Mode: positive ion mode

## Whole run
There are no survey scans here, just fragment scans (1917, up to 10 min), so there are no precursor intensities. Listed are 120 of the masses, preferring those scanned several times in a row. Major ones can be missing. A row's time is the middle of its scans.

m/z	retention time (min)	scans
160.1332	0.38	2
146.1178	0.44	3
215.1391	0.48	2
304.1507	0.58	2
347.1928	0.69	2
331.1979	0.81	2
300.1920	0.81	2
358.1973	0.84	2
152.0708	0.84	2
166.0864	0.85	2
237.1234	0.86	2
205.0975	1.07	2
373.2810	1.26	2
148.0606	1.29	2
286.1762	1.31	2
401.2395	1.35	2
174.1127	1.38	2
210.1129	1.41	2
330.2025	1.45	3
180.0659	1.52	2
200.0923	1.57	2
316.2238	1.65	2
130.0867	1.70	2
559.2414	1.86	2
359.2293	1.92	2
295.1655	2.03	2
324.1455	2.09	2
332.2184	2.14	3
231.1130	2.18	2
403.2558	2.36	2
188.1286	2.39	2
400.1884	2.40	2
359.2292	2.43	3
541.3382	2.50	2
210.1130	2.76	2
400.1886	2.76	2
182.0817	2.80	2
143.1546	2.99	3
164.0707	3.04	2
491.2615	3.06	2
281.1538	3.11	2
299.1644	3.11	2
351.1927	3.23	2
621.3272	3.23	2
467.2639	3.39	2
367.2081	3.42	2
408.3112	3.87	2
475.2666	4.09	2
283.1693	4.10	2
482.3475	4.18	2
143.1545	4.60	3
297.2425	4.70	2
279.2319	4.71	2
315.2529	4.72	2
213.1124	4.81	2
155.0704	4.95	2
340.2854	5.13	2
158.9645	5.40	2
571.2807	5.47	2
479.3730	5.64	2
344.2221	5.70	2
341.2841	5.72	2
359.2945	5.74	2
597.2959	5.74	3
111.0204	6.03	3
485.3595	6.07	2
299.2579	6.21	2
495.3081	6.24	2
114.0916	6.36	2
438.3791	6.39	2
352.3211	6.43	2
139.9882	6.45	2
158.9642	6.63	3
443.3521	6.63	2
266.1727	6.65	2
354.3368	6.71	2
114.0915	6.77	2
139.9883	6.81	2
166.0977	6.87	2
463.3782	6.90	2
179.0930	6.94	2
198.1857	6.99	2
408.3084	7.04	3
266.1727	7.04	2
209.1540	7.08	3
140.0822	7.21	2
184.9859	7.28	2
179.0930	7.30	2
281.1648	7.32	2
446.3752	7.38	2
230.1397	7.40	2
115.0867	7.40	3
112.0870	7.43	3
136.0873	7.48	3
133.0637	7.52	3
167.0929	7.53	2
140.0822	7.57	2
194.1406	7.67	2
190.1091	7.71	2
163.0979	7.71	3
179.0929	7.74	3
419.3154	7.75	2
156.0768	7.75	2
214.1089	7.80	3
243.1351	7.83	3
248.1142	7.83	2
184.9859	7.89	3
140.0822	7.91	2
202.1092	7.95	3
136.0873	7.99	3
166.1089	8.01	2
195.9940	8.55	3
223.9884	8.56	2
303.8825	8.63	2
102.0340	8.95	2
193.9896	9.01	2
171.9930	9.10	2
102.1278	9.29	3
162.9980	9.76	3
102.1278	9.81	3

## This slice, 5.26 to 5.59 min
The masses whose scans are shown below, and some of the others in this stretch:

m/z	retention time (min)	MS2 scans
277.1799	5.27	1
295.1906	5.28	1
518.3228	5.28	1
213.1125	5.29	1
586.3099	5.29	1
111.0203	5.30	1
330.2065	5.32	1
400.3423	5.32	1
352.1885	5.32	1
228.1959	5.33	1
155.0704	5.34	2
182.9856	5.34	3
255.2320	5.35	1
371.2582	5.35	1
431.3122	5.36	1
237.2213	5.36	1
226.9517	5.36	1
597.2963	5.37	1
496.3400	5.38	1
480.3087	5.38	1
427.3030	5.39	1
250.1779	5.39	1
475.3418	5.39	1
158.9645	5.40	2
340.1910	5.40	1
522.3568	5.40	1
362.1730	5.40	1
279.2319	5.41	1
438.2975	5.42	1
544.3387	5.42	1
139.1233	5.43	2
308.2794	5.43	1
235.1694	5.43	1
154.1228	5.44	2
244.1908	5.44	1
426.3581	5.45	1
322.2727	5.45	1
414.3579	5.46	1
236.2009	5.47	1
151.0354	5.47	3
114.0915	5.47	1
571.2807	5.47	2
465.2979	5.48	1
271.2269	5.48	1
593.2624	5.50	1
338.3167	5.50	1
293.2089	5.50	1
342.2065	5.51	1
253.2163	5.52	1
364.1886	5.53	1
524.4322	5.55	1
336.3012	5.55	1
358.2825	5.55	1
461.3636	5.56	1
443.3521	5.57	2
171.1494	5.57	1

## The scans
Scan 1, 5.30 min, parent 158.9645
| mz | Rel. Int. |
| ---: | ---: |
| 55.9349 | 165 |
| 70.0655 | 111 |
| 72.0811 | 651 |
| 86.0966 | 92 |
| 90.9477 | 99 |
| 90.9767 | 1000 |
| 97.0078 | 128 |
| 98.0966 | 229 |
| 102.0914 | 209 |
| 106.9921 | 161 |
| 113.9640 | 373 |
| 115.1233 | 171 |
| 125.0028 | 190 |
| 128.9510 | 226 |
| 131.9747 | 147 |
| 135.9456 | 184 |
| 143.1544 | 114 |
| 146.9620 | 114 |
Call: Reads as salt cluster ion. This scan alone may not settle the call.

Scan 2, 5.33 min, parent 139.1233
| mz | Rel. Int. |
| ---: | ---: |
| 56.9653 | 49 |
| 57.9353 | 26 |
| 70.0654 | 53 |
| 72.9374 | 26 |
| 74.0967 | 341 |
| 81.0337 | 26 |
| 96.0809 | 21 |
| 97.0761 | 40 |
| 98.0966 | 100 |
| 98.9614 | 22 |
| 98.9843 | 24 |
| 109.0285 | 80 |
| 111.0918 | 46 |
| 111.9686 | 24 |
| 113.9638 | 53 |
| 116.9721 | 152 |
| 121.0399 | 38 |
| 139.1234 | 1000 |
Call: Best ion formula, uncertain: C8H15N2+. The call may need more than this one scan.
Peak assignments: m/z 70.0654 C4H8N+ | m/z 74.0967 C4H12N+ | m/z 96.0809 C6H10N+ | m/z 97.0761 C5H9N2+ | m/z 98.0966 C6H12N+ | m/z 111.0918 C6H11N2+ | m/z 139.1234 precursor
Candidates for C8H14N2 [M+H]+, with the chance of each: 5-methyl-6-propyl-2,3-dihydropyrazine, CCCC1=NCCN=C1C, p=17% | something else, p=83%

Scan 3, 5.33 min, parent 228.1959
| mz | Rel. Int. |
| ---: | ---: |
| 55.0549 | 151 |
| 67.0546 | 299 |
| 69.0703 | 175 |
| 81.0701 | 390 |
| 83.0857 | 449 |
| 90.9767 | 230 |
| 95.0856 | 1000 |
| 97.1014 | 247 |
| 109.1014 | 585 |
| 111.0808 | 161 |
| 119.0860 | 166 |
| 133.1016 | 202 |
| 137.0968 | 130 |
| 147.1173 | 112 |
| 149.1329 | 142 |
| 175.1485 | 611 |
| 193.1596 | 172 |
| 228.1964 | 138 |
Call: Ion formula C13H26NO2+; adduct and structure open.
Peak assignments: m/z 55.0549 C4H7+ | m/z 67.0546 C5H7+ | m/z 69.0703 C5H9+ | m/z 81.0701 C6H9+ | m/z 83.0857 C6H11+ | m/z 95.0856 C7H11+ | m/z 97.1014 C7H13+ | m/z 109.1014 C8H13+ | m/z 111.0808 C7H11O+ | m/z 119.0860 C9H11+ | m/z 133.1016 C10H13+ | m/z 147.1173 C11H15+ | m/z 149.1329 C11H17+ | m/z 175.1485 C13H19+ | m/z 193.1596 C13H21O+ | m/z 228.1964 precursor

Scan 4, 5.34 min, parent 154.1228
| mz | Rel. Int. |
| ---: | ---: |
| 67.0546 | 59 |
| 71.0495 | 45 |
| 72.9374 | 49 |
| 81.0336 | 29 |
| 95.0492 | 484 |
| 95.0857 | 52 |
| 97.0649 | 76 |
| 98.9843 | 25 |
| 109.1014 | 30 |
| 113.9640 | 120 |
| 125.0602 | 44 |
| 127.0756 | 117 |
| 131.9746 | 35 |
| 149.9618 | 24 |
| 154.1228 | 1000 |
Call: Ion formula C9H16NO+; adduct and structure open.
Peak assignments: m/z 67.0546 C5H7+ | m/z 71.0495 C4H7O+ | m/z 81.0336 C5H5O+ | m/z 95.0492 C6H7O+ | m/z 95.0857 C7H11+ | m/z 97.0649 C6H9O+ | m/z 109.1014 C8H13+ | m/z 154.1228 precursor

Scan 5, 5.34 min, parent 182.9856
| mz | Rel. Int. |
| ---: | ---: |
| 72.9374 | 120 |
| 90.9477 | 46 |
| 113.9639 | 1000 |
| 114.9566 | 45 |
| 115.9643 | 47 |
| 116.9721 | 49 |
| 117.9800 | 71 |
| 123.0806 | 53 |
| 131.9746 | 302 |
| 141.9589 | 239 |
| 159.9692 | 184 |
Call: Reads as inorganic or metal-containing ion.

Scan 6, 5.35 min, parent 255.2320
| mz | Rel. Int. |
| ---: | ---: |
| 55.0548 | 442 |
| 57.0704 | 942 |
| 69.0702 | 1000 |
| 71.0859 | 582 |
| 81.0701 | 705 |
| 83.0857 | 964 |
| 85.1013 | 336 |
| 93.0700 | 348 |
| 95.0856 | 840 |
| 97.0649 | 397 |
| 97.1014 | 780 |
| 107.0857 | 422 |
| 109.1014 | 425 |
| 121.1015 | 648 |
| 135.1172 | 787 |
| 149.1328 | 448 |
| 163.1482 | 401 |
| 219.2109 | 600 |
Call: Ion formula C16H31O2+; adduct and structure open.
Peak assignments: m/z 55.0548 C4H7+ | m/z 57.0704 C4H9+ | m/z 69.0702 C5H9+ | m/z 71.0859 C5H11+ | m/z 81.0701 C6H9+ | m/z 83.0857 C6H11+ | m/z 85.1013 C6H13+ | m/z 93.0700 C7H9+ | m/z 95.0856 C7H11+ | m/z 97.0649 C6H9O+ | m/z 97.1014 C7H13+ | m/z 107.0857 C8H11+ | m/z 109.1014 C8H13+ | m/z 121.1015 C9H13+ | m/z 135.1172 C10H15+ | m/z 219.2109 C16H27+

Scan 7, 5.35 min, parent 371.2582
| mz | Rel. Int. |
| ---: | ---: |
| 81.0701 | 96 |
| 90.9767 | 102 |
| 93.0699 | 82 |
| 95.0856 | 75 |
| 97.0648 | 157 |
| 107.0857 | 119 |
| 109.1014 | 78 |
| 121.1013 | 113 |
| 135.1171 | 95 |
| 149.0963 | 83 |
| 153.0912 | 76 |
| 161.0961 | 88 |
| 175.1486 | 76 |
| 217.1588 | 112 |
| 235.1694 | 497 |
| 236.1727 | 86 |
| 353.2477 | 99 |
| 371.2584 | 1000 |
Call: C24H34O3, [M+H]+: CC(CCC(=O)O)C1CCC2C3=CC=C4CC(=O)CCC4(C)C3CCC21C or an isomer (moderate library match).
Peak assignments: m/z 95.0856 C7H11+ | m/z 97.0648 C6H9O+ | m/z 107.0857 C8H11+ | m/z 121.1013 C9H13+ | m/z 135.1171 C10H15+ | m/z 149.0963 C10H13O+ | m/z 153.0912 C9H13O2+ | m/z 161.0961 C11H13O+ | m/z 175.1486 C13H19+ | m/z 217.1588 C15H21O+ | m/z 235.1694 C15H23O2+ | m/z 353.2477 C24H33O2+ | m/z 371.2584 precursor

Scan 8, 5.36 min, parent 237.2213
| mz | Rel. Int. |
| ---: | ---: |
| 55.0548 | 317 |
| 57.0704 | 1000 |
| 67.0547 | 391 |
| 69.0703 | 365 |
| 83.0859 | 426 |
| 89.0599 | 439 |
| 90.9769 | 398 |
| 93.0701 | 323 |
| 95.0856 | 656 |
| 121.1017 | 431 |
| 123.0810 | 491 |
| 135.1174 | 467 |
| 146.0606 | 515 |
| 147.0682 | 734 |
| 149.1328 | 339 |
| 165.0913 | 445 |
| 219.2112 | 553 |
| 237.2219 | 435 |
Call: Ion formula C16H29O+; adduct and structure open.
Peak assignments: m/z 55.0548 C4H7+ | m/z 57.0704 C4H9+ | m/z 67.0547 C5H7+ | m/z 69.0703 C5H9+ | m/z 83.0859 C6H11+ | m/z 93.0701 C7H9+ | m/z 95.0856 C7H11+ | m/z 121.1017 C9H13+ | m/z 123.0810 C8H11O+ | m/z 135.1174 C10H15+ | m/z 149.1328 C11H17+ | m/z 219.2112 C16H27+ | m/z 237.2219 precursor
Candidates for C16H28O [M+H]+, with the chance of each: Ambroxide, CC1(C)CCCC2(C)C1CCC1(C)OCCC12, p=20% | Cedramber, COC1(C)CCC23CC1C(C)(C)C2CCC3C, p=4% | something else, p=76%

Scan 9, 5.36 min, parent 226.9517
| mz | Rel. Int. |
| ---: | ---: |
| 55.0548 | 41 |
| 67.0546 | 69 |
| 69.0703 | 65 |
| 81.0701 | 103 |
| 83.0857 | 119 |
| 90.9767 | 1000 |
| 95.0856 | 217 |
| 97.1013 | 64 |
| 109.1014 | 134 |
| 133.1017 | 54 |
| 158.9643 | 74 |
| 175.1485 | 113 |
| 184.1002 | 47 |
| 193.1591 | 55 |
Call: Reads as salt cluster ion.

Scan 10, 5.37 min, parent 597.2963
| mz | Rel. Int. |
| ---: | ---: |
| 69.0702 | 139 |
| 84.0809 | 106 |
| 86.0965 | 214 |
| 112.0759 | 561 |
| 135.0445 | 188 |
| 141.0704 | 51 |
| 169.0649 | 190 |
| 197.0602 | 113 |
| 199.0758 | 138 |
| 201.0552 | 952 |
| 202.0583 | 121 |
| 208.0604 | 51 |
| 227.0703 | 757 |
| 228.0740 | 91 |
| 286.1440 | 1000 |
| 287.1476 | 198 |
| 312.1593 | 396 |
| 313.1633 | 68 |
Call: C36H41N2O6+; most likely C36H40N2O6 as [M+H]+. No structure assigned.
Peak assignments: m/z 69.0702 C5H9+ | m/z 84.0809 C5H10N+ | m/z 86.0965 C5H12N+ | m/z 112.0759 C6H10NO+ | m/z 135.0445 C8H7O2+ | m/z 141.0704 C11H9+ | m/z 169.0649 C12H9O+ | m/z 197.0602 C13H9O2+ | m/z 199.0758 C13H11O2+ | m/z 201.0552 C12H9O3+ | m/z 208.0604 C10H10NO4+ | m/z 227.0703 C14H11O3+ | m/z 286.1440 C17H20NO3+ | m/z 312.1593 C19H22NO3+
Candidates for C36H40N2O6 [M+H]+, with the chance of each: O=C(C=CC1C(C=Cc2ccc3c(c2)OCO3)C(C=Cc2ccc3c(c2)OCO3)C1C(=O)N1CCCCC1)N1CCCCC1, p=10% | O=C(C=CC1C(C=Cc2ccc3c(c2)OCO3)C(C=CC(=O)N2CCCCC2)C1c1ccc2c(c1)OCO2)N1CCCCC1 (in silico), p=8% | Pipercyclobutanamide B, O=C(C=CC1C(C=CC=Cc2ccc3c(c2)OCO3)C(C(=O)N2CCCCC2)C1c1ccc2c(c1)OCO2)N1CCCCC1, p=6% | something else, p=76%

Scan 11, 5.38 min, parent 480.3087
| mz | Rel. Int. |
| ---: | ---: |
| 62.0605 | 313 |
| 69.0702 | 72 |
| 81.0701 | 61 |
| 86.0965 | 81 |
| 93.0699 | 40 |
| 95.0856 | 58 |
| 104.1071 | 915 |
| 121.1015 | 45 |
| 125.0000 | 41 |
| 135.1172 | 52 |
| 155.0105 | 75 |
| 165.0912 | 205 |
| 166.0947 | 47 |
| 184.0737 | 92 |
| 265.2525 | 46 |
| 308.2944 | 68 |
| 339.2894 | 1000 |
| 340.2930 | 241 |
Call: Ion formula C23H47NO7P+; adduct and structure open. Likely class: Glycerophospholipids.
Peak assignments: m/z 62.0605 C2H8NO+ | m/z 69.0702 C5H9+ | m/z 81.0701 C6H9+ | m/z 86.0965 C5H12N+ | m/z 93.0699 C7H9+ | m/z 95.0856 C7H11+ | m/z 104.1071 C5H14NO+ | m/z 121.1015 C9H13+ | m/z 125.0000 C2H6O4P+ | m/z 135.1172 C10H15+ | m/z 155.0105 C3H8O5P+ | m/z 165.0912 C10H13O2+ | m/z 184.0737 C5H15NO4P+ | m/z 265.2525 C18H33O+ | m/z 308.2944 C20H38NO+ | m/z 339.2894 C21H39O3+

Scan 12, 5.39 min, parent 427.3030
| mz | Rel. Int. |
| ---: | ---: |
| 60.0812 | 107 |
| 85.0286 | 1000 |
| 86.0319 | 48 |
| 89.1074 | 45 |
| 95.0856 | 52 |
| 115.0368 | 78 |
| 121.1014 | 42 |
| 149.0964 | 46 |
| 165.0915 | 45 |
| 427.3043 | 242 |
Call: Small ions: 95.0856 C7H11+, 85.0286 C4H5O2+, 60.0812 C3H10N+. Commonly read as 85.0286 (the acylcarnitine marker), though other structures fit. No confident formula. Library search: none.

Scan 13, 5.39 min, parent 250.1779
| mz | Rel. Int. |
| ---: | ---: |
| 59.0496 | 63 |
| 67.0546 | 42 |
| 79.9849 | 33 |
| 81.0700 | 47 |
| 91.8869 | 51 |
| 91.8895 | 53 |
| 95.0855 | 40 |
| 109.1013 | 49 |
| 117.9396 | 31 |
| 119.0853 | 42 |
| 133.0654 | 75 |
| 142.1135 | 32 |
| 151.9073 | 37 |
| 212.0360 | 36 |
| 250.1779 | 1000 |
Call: Ion formula C13H25NNaO2+; adduct and structure open. Another ion of the same compound would help confirm this.

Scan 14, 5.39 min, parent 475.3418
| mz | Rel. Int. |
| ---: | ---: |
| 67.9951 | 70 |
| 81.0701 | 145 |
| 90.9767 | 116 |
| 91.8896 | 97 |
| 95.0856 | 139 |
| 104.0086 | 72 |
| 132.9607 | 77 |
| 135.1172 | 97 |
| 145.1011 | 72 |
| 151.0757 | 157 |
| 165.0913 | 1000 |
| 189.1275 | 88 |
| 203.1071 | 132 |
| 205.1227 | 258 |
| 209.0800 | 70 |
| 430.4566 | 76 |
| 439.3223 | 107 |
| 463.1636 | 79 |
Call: Best ion formula, uncertain: C29H47O5+.
Peak assignments: m/z 81.0701 C6H9+ | m/z 95.0856 C7H11+ | m/z 135.1172 C10H15+ | m/z 145.1011 C11H13+ | m/z 151.0757 C9H11O2+ | m/z 165.0913 C10H13O2+ | m/z 189.1275 C13H17O+ | m/z 203.1071 C13H15O2+ | m/z 205.1227 C13H17O2+ | m/z 439.3223 C29H43O3+

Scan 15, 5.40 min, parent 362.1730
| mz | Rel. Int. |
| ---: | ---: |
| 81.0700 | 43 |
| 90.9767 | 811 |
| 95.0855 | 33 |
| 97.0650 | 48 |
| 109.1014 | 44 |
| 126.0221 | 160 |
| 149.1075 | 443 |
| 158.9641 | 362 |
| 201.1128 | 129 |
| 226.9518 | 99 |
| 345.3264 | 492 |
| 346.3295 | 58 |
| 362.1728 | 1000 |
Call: Ion formula C21H25NNaO3+; adduct and structure open. Another ion of the same compound would help confirm this. Much of the strong signal is not assigned to this ion.

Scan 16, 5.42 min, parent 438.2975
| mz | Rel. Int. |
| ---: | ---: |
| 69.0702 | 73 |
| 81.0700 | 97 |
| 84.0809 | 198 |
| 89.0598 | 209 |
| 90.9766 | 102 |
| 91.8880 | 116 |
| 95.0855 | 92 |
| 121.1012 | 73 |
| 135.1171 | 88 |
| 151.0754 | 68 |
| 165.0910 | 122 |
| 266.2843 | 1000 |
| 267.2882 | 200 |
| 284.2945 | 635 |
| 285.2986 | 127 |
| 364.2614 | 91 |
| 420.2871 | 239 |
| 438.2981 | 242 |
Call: C21H45NO6P+; most likely C21H44NO6P as [M+H]+. No structure assigned. Likely class: Glycerophospholipids.
Peak assignments: m/z 69.0702 C5H9+ | m/z 81.0700 C6H9+ | m/z 84.0809 C5H10N+ | m/z 95.0855 C7H11+ | m/z 121.1012 C9H13+ | m/z 135.1171 C10H15+ | m/z 151.0754 C9H11O2+ | m/z 165.0910 C10H13O2+ | m/z 266.2843 C18H36N+ | m/z 284.2945 C18H38NO+ | m/z 364.2614 C18H39NO4P+ | m/z 420.2871 C21H43NO5P+ | m/z 438.2981 precursor
Candidates for C21H44NO6P [M+H]+, with the chance of each: CCCCCCCCCCCCCC=CCC(N)COP(=O)(O)OCC(O)CO (in silico), p=9% | CCCCCCCCCCCCCCC=CNCCOP(=O)(O)OCC(O)CO (in silico), p=3% | something else, p=88%

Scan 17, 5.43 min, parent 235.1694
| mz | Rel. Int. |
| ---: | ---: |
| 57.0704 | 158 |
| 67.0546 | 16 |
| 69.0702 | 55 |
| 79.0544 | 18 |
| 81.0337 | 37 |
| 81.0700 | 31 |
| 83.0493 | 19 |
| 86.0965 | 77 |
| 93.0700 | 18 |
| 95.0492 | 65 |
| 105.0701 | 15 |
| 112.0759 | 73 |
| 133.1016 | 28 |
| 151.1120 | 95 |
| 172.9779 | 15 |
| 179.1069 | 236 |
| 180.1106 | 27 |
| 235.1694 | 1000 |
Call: Precursor loses C4H8 to 179.1069. Small ions: 151.1120 C10H15O+, 133.1016 C10H13+, 105.0701 C8H9+, 95.0492 C6H7O+, 93.0700 C7H9+, 86.0965 C5H12N+, 83.0493 C5H7O+, 81.0700 C6H9+, 81.0337 C5H5O+, 79.0544 C6H7+, 69.0702 C5H9+, 67.0546 C5H7+, 57.0704 C4H9+. Commonly read as 86.0965 (leucine or isoleucine immonium), though other structures fit. No confident formula. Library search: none.

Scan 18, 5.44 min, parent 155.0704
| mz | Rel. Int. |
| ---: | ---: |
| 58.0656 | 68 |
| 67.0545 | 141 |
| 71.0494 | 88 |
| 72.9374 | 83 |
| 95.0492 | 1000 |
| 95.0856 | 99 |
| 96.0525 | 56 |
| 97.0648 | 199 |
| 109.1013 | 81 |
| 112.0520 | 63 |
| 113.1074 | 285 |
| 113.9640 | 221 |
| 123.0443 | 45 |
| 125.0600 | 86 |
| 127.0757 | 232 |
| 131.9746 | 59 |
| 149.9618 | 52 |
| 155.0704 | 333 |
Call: C8H11O3+; most likely C8H10O3 as [M+H]+. No structure assigned.
Peak assignments: m/z 67.0545 C5H7+ | m/z 71.0494 C4H7O+ | m/z 95.0492 C6H7O+ | m/z 97.0648 C6H9O+ | m/z 123.0443 C7H7O2+ | m/z 125.0600 C7H9O2+ | m/z 127.0757 C7H11O2+ | m/z 155.0704 precursor

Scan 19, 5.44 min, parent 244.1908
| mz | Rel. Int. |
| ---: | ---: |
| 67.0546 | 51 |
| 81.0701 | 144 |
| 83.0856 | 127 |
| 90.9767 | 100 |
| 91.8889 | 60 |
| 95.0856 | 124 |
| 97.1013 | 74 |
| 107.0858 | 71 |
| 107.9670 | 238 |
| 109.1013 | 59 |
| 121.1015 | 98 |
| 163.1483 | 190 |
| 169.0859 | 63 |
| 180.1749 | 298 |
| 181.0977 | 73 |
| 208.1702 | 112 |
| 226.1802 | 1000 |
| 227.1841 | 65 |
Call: C13H26NO3+; most likely C13H25NO3 as [M+H]+. No structure assigned. Likely class: Fatty Acyls.
Peak assignments: m/z 67.0546 C5H7+ | m/z 81.0701 C6H9+ | m/z 83.0856 C6H11+ | m/z 95.0856 C7H11+ | m/z 97.1013 C7H13+ | m/z 107.0858 C8H11+ | m/z 109.1013 C8H13+ | m/z 121.1015 C9H13+ | m/z 163.1483 C12H19+ | m/z 180.1749 C12H22N+ | m/z 208.1702 C13H22NO+ | m/z 226.1802 C13H24NO2+
Candidates for C13H25NO3 [M+H]+, with the chance of each: 13-amino-13-oxotridecanoic acid, NC(=O)CCCCCCCCCCCC(=O)O (in silico), p=21% | something else, p=79%

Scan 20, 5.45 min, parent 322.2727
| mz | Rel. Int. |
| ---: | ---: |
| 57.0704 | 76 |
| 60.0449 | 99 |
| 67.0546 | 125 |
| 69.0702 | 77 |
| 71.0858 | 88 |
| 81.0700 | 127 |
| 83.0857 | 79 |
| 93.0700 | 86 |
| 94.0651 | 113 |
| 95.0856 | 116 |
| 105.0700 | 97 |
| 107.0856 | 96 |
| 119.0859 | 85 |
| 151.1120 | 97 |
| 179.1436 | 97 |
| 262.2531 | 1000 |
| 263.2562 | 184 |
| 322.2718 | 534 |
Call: Small ions: 151.1120 C10H15O+, 119.0859 C9H11+, 107.0856 C8H11+, 105.0700 C8H9+, 95.0856 C7H11+, 94.0651 C6H8N+, 93.0700 C7H9+, 83.0857 C6H11+, 81.0700 C6H9+, 71.0858 C5H11+, 69.0702 C5H9+, 67.0546 C5H7+, 60.0449 C2H6NO+, 57.0704 C4H9+. No confident formula. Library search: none.

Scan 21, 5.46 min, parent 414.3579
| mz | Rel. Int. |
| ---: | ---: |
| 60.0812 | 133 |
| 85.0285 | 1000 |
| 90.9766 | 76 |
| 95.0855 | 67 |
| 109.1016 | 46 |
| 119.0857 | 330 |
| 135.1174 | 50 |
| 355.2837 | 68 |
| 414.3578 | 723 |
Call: acylcarnitine; CAR 17:0; C24H47NO4; [M+H]+.
Peak assignments: m/z 60.0812 C3H10N+ | m/z 85.0285 C4H5O2+ | m/z 95.0855 C7H11+ | m/z 109.1016 C8H13+ | m/z 119.0857 C9H11+ | m/z 135.1174 C10H15+ | m/z 414.3578 precursor

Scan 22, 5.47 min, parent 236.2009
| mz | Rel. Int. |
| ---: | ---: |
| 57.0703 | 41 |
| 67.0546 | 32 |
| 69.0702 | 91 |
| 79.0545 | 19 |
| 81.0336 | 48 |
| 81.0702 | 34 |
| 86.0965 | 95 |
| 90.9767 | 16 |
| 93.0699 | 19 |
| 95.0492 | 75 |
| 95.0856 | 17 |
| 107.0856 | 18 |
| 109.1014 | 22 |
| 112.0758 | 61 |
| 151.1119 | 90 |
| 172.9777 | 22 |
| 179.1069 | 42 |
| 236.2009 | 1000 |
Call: Probably FA 10:2 amide of piperidine, C15H25NO, as [M+H]+.
Peak assignments: m/z 57.0703 C4H9+ | m/z 67.0546 C5H7+ | m/z 69.0702 C5H9+ | m/z 79.0545 C6H7+ | m/z 81.0336 C5H5O+ | m/z 81.0702 C6H9+ | m/z 86.0965 C5H12N+ | m/z 93.0699 C7H9+ | m/z 95.0492 C6H7O+ | m/z 95.0856 C7H11+ | m/z 107.0856 C8H11+ | m/z 109.1014 C8H13+ | m/z 112.0758 C6H10NO+ | m/z 151.1119 C10H15O+ | m/z 236.2009 precursor

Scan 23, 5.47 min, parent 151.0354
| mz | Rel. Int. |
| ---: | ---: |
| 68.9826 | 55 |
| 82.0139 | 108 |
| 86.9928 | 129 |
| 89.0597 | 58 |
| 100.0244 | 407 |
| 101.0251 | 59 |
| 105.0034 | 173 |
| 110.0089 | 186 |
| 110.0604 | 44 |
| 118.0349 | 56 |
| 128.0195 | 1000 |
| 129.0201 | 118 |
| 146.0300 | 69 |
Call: Likely magnesium adduct ion: MgC5H7N2O2+.

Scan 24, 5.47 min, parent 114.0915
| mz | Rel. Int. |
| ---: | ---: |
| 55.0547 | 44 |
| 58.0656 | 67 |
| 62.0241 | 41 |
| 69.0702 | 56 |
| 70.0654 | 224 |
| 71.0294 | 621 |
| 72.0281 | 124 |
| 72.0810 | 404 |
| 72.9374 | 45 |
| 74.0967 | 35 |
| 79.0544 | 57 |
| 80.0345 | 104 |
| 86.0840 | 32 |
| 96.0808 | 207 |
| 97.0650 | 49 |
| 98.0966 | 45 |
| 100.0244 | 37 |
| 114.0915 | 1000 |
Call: C6H12NO+; most likely C6H11NO as [M+H]+. No structure assigned.
Peak assignments: m/z 55.0547 C4H7+ | m/z 58.0656 C3H8N+ | m/z 69.0702 C5H9+ | m/z 70.0654 C4H8N+ | m/z 72.0810 C4H10N+ | m/z 79.0544 C6H7+ | m/z 96.0808 C6H10N+ | m/z 97.0650 C6H9O+ | m/z 114.0915 precursor

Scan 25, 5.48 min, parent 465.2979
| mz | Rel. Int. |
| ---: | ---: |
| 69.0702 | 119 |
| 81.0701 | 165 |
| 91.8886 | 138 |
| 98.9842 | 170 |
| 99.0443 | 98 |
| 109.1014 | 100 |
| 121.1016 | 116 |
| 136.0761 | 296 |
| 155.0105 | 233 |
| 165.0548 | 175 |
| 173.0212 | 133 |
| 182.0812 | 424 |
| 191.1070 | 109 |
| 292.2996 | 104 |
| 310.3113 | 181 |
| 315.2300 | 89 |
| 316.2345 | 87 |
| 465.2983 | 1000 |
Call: Ion formula C28H42NaO4+; adduct and structure open. Another ion of the same compound would help confirm this.

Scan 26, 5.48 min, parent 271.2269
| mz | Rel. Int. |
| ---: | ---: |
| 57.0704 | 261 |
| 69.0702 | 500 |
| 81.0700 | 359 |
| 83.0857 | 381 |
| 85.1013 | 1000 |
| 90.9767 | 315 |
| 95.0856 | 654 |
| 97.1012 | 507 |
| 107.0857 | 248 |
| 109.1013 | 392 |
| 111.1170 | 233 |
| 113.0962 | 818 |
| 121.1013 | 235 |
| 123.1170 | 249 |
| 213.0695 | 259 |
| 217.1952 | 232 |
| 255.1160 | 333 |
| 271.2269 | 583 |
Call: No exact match. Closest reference: FA 18:2;O ([M+H]+ 297.2424), shifted by -26.0157 (-C2H2). 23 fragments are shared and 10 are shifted. Ion C16H31O3+, neutral C16H30O3. The formula is firmer than the structure.
Peak assignments: m/z 57.0704 C4H9+ | m/z 69.0702 C5H9+ | m/z 81.0700 C6H9+ | m/z 83.0857 C6H11+ | m/z 85.1013 C6H13+ | m/z 95.0856 C7H11+ | m/z 97.1012 C7H13+ | m/z 107.0857 C8H11+ | m/z 109.1013 C8H13+ | m/z 111.1170 C8H15+ | m/z 113.0962 C7H13O+ | m/z 121.1013 C9H13+ | m/z 123.1170 C9H15+ | m/z 217.1952 C16H25+ | m/z 271.2269 precursor

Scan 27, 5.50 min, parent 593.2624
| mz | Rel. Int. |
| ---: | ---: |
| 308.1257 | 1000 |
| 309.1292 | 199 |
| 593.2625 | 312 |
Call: Ion formula C34H38N2NaO6+; adduct and structure open. Another ion of the same compound would help confirm this.
Peak assignments: m/z 308.1257 C17H19NNaO3+ | m/z 593.2625 precursor

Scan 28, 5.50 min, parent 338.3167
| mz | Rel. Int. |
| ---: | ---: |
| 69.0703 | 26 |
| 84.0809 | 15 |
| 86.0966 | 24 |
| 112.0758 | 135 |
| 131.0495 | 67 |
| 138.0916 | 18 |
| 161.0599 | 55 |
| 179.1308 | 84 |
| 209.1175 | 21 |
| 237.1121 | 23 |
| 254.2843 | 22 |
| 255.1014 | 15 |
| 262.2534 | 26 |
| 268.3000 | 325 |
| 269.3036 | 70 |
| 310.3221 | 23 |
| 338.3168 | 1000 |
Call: Small ions: 138.0916 C8H12NO+, 112.0758 C6H10NO+, 86.0966 C5H12N+, 69.0703 C5H9+. Formula candidates: C20H40N3O+ 0.30. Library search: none.

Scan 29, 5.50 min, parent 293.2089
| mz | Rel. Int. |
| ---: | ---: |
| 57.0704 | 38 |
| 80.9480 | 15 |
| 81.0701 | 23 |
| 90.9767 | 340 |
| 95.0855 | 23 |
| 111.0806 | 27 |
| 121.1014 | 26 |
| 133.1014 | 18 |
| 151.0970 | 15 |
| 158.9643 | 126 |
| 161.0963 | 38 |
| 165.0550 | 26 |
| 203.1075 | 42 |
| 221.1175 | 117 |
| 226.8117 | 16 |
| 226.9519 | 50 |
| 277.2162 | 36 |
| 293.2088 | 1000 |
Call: Comes out with scan 26, and the two masses fit one molecule, C16H30O3, as [M+H]+ there and [M+Na]+ here. So this ion is probably C16H30NaO3+.

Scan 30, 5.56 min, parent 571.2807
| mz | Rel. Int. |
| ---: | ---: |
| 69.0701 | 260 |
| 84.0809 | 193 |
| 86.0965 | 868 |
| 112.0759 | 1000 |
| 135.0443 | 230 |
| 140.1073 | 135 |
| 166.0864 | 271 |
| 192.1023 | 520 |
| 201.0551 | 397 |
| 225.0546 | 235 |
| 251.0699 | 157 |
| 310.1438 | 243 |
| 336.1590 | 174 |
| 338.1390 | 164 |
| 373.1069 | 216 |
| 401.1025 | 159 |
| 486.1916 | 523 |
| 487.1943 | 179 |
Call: C34H39N2O6+; most likely C34H38N2O6 as [M+H]+. No structure assigned.
Peak assignments: m/z 69.0701 C5H9+ | m/z 84.0809 C5H10N+ | m/z 86.0965 C5H12N+ | m/z 112.0759 C6H10NO+ | m/z 135.0443 C8H7O2+ | m/z 140.1073 C8H14NO+ | m/z 166.0864 C9H12NO2+ | m/z 192.1023 C11H14NO2+ | m/z 201.0551 C12H9O3+ | m/z 225.0546 C14H9O3+ | m/z 251.0699 C16H11O3+ | m/z 310.1438 C19H20NO3+ | m/z 336.1590 C21H22NO3+ | m/z 338.1390 C20H20NO4+ | m/z 373.1069 C23H17O5+ | m/z 401.1025 C24H17O6+ | m/z 486.1916 C29H28NO6+
Candidates for C34H38N2O6 [M+H]+, with the chance of each: O=C(C1C=CC(c2ccc3c(c2)OCO3)C(C=Cc2ccc3c(c2)OCO3)C1C(=O)N1CCCCC1)N1CCCCC1, p=14% | O=C(C1C=CC(c2ccc3c(c2)OCO3)C(C(=O)N2CCCCC2)C1C=Cc1ccc2c(c1)OCO2)N1CCCCC1, p=5% | O=C(C=CC1C(C(=O)N2CCCCC2)C(C=Cc2ccc3c(c2)OCO3)C1c1ccc2c(c1)OCO2)N1CCCCC1, p=3% | O=C(C=CC1C(C(=O)N2CCCCC2)C=CC(c2ccc3c(c2)OCO3)C1c1ccc2c(c1)OCO2)N1CCCCC1, p=3% | something else, p=75%

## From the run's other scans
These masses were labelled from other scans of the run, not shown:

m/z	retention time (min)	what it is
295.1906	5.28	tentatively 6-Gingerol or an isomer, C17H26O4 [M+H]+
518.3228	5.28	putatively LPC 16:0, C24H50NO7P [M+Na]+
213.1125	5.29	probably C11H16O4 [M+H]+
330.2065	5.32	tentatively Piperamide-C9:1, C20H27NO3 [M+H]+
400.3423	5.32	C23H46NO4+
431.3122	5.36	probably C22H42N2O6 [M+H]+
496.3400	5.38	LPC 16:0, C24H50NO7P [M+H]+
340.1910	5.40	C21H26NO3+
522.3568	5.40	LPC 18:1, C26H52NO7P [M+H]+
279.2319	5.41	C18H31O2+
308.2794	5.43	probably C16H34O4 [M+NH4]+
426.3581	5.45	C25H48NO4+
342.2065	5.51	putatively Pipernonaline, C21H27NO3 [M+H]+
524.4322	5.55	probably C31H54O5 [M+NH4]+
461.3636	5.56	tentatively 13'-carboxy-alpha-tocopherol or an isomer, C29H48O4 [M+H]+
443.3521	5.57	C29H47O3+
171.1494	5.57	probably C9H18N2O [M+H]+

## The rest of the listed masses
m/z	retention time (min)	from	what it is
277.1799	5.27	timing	probably [M+H-H2O]+ of the molecule that gives 295.1906 (tentatively 6-Gingerol or an isomer)
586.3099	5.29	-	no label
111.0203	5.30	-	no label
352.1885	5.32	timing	probably [M+Na]+ of the molecule that gives 330.2065 (tentatively Piperamide-C9:1)
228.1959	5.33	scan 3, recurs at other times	C13H26NO2+ (perhaps background, or a peak's tail)
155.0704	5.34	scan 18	probably C8H10O3 [M+H]+
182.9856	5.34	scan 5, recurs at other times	probably an inorganic or metal-containing ion (perhaps background, or a peak's tail)
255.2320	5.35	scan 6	C16H31O2+
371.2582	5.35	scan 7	tentatively CC(CCC(=O)O)C1CCC2C3=CC=C4CC(=O)CCC4(C)C3CCC21C or an isomer, C24H34O3 [M+H]+
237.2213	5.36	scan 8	C16H29O+
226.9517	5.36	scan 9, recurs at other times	probably a salt cluster ion (perhaps background, or a peak's tail)
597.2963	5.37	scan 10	probably C36H40N2O6 [M+H]+
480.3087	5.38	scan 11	C23H47NO7P+
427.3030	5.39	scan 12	no label
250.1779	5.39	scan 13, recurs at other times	probably C13H25NNaO2+ (perhaps background, or a peak's tail)
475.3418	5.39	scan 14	tentatively C29H47O5+
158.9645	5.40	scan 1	probably a salt cluster ion
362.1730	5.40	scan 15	probably C21H25NNaO3+ (the spectrum may be mixed)
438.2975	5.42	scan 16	probably C21H44NO6P [M+H]+
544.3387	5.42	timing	probably [M+Na]+ of the molecule that gives 522.3568 (LPC 18:1)
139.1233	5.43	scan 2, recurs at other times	tentatively C8H15N2+ (perhaps background, or a peak's tail)
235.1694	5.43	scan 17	no label
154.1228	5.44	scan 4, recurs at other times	C9H16NO+ (perhaps background, or a peak's tail)
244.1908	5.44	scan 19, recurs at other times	probably C13H25NO3 [M+H]+ (perhaps background, or a peak's tail)
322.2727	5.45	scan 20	no label
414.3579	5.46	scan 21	CAR 17:0, C24H47NO4 [M+H]+
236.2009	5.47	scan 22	likely FA 10:2 amide of piperidine, C15H25NO [M+H]+
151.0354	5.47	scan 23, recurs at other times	probably a magnesium adduct ion (perhaps background, or a peak's tail)
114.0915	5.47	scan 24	probably C6H11NO [M+H]+
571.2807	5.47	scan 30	probably C34H38N2O6 [M+H]+
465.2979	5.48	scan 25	probably C28H42NaO4+
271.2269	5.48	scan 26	probably C16H30O3 [M+H]+
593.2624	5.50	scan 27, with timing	probably [M+Na]+ of the molecule that gives 571.2807 (C34H38N2O6)
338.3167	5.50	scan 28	no label
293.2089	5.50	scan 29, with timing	probably [M+Na]+ of the molecule that gives 271.2269 (C16H30O3)
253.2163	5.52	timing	probably [M+H-H2O]+ of the molecule that gives 271.2269 (C16H30O3)
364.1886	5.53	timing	probably [M+Na]+ of the molecule that gives 342.2065 (putatively Pipernonaline)
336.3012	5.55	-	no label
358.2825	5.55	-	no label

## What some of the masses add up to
- At 5.28 min, 2 masses probably come from one molecule, tentatively 6-Gingerol or an isomer (C17H26O4): 295.1906 [M+H]+ and 277.1799 [M+H-H2O]+.
- At 5.32 min, 2 masses probably come from one molecule, tentatively Piperamide-C9:1 (C20H27NO3): 330.2065 [M+H]+ and 352.1885 [M+Na]+.
- At 5.40 min, 2 masses probably come from one molecule, LPC 18:1 (C26H52NO7P): 522.3568 [M+H]+ and 544.3387 [M+Na]+.
- At 5.47 min, 2 masses probably come from one molecule, C34H38N2O6: 571.2807 [M+H]+ and 593.2624 [M+Na]+.
- At 5.48 min, 3 masses probably come from one molecule, C16H30O3: 271.2269 [M+H]+, 293.2089 [M+Na]+ and 253.2163 [M+H-H2O]+.
- At 5.51 min, 2 masses probably come from one molecule, putatively Pipernonaline (C21H27NO3): 342.2065 [M+H]+ and 364.1886 [M+Na]+.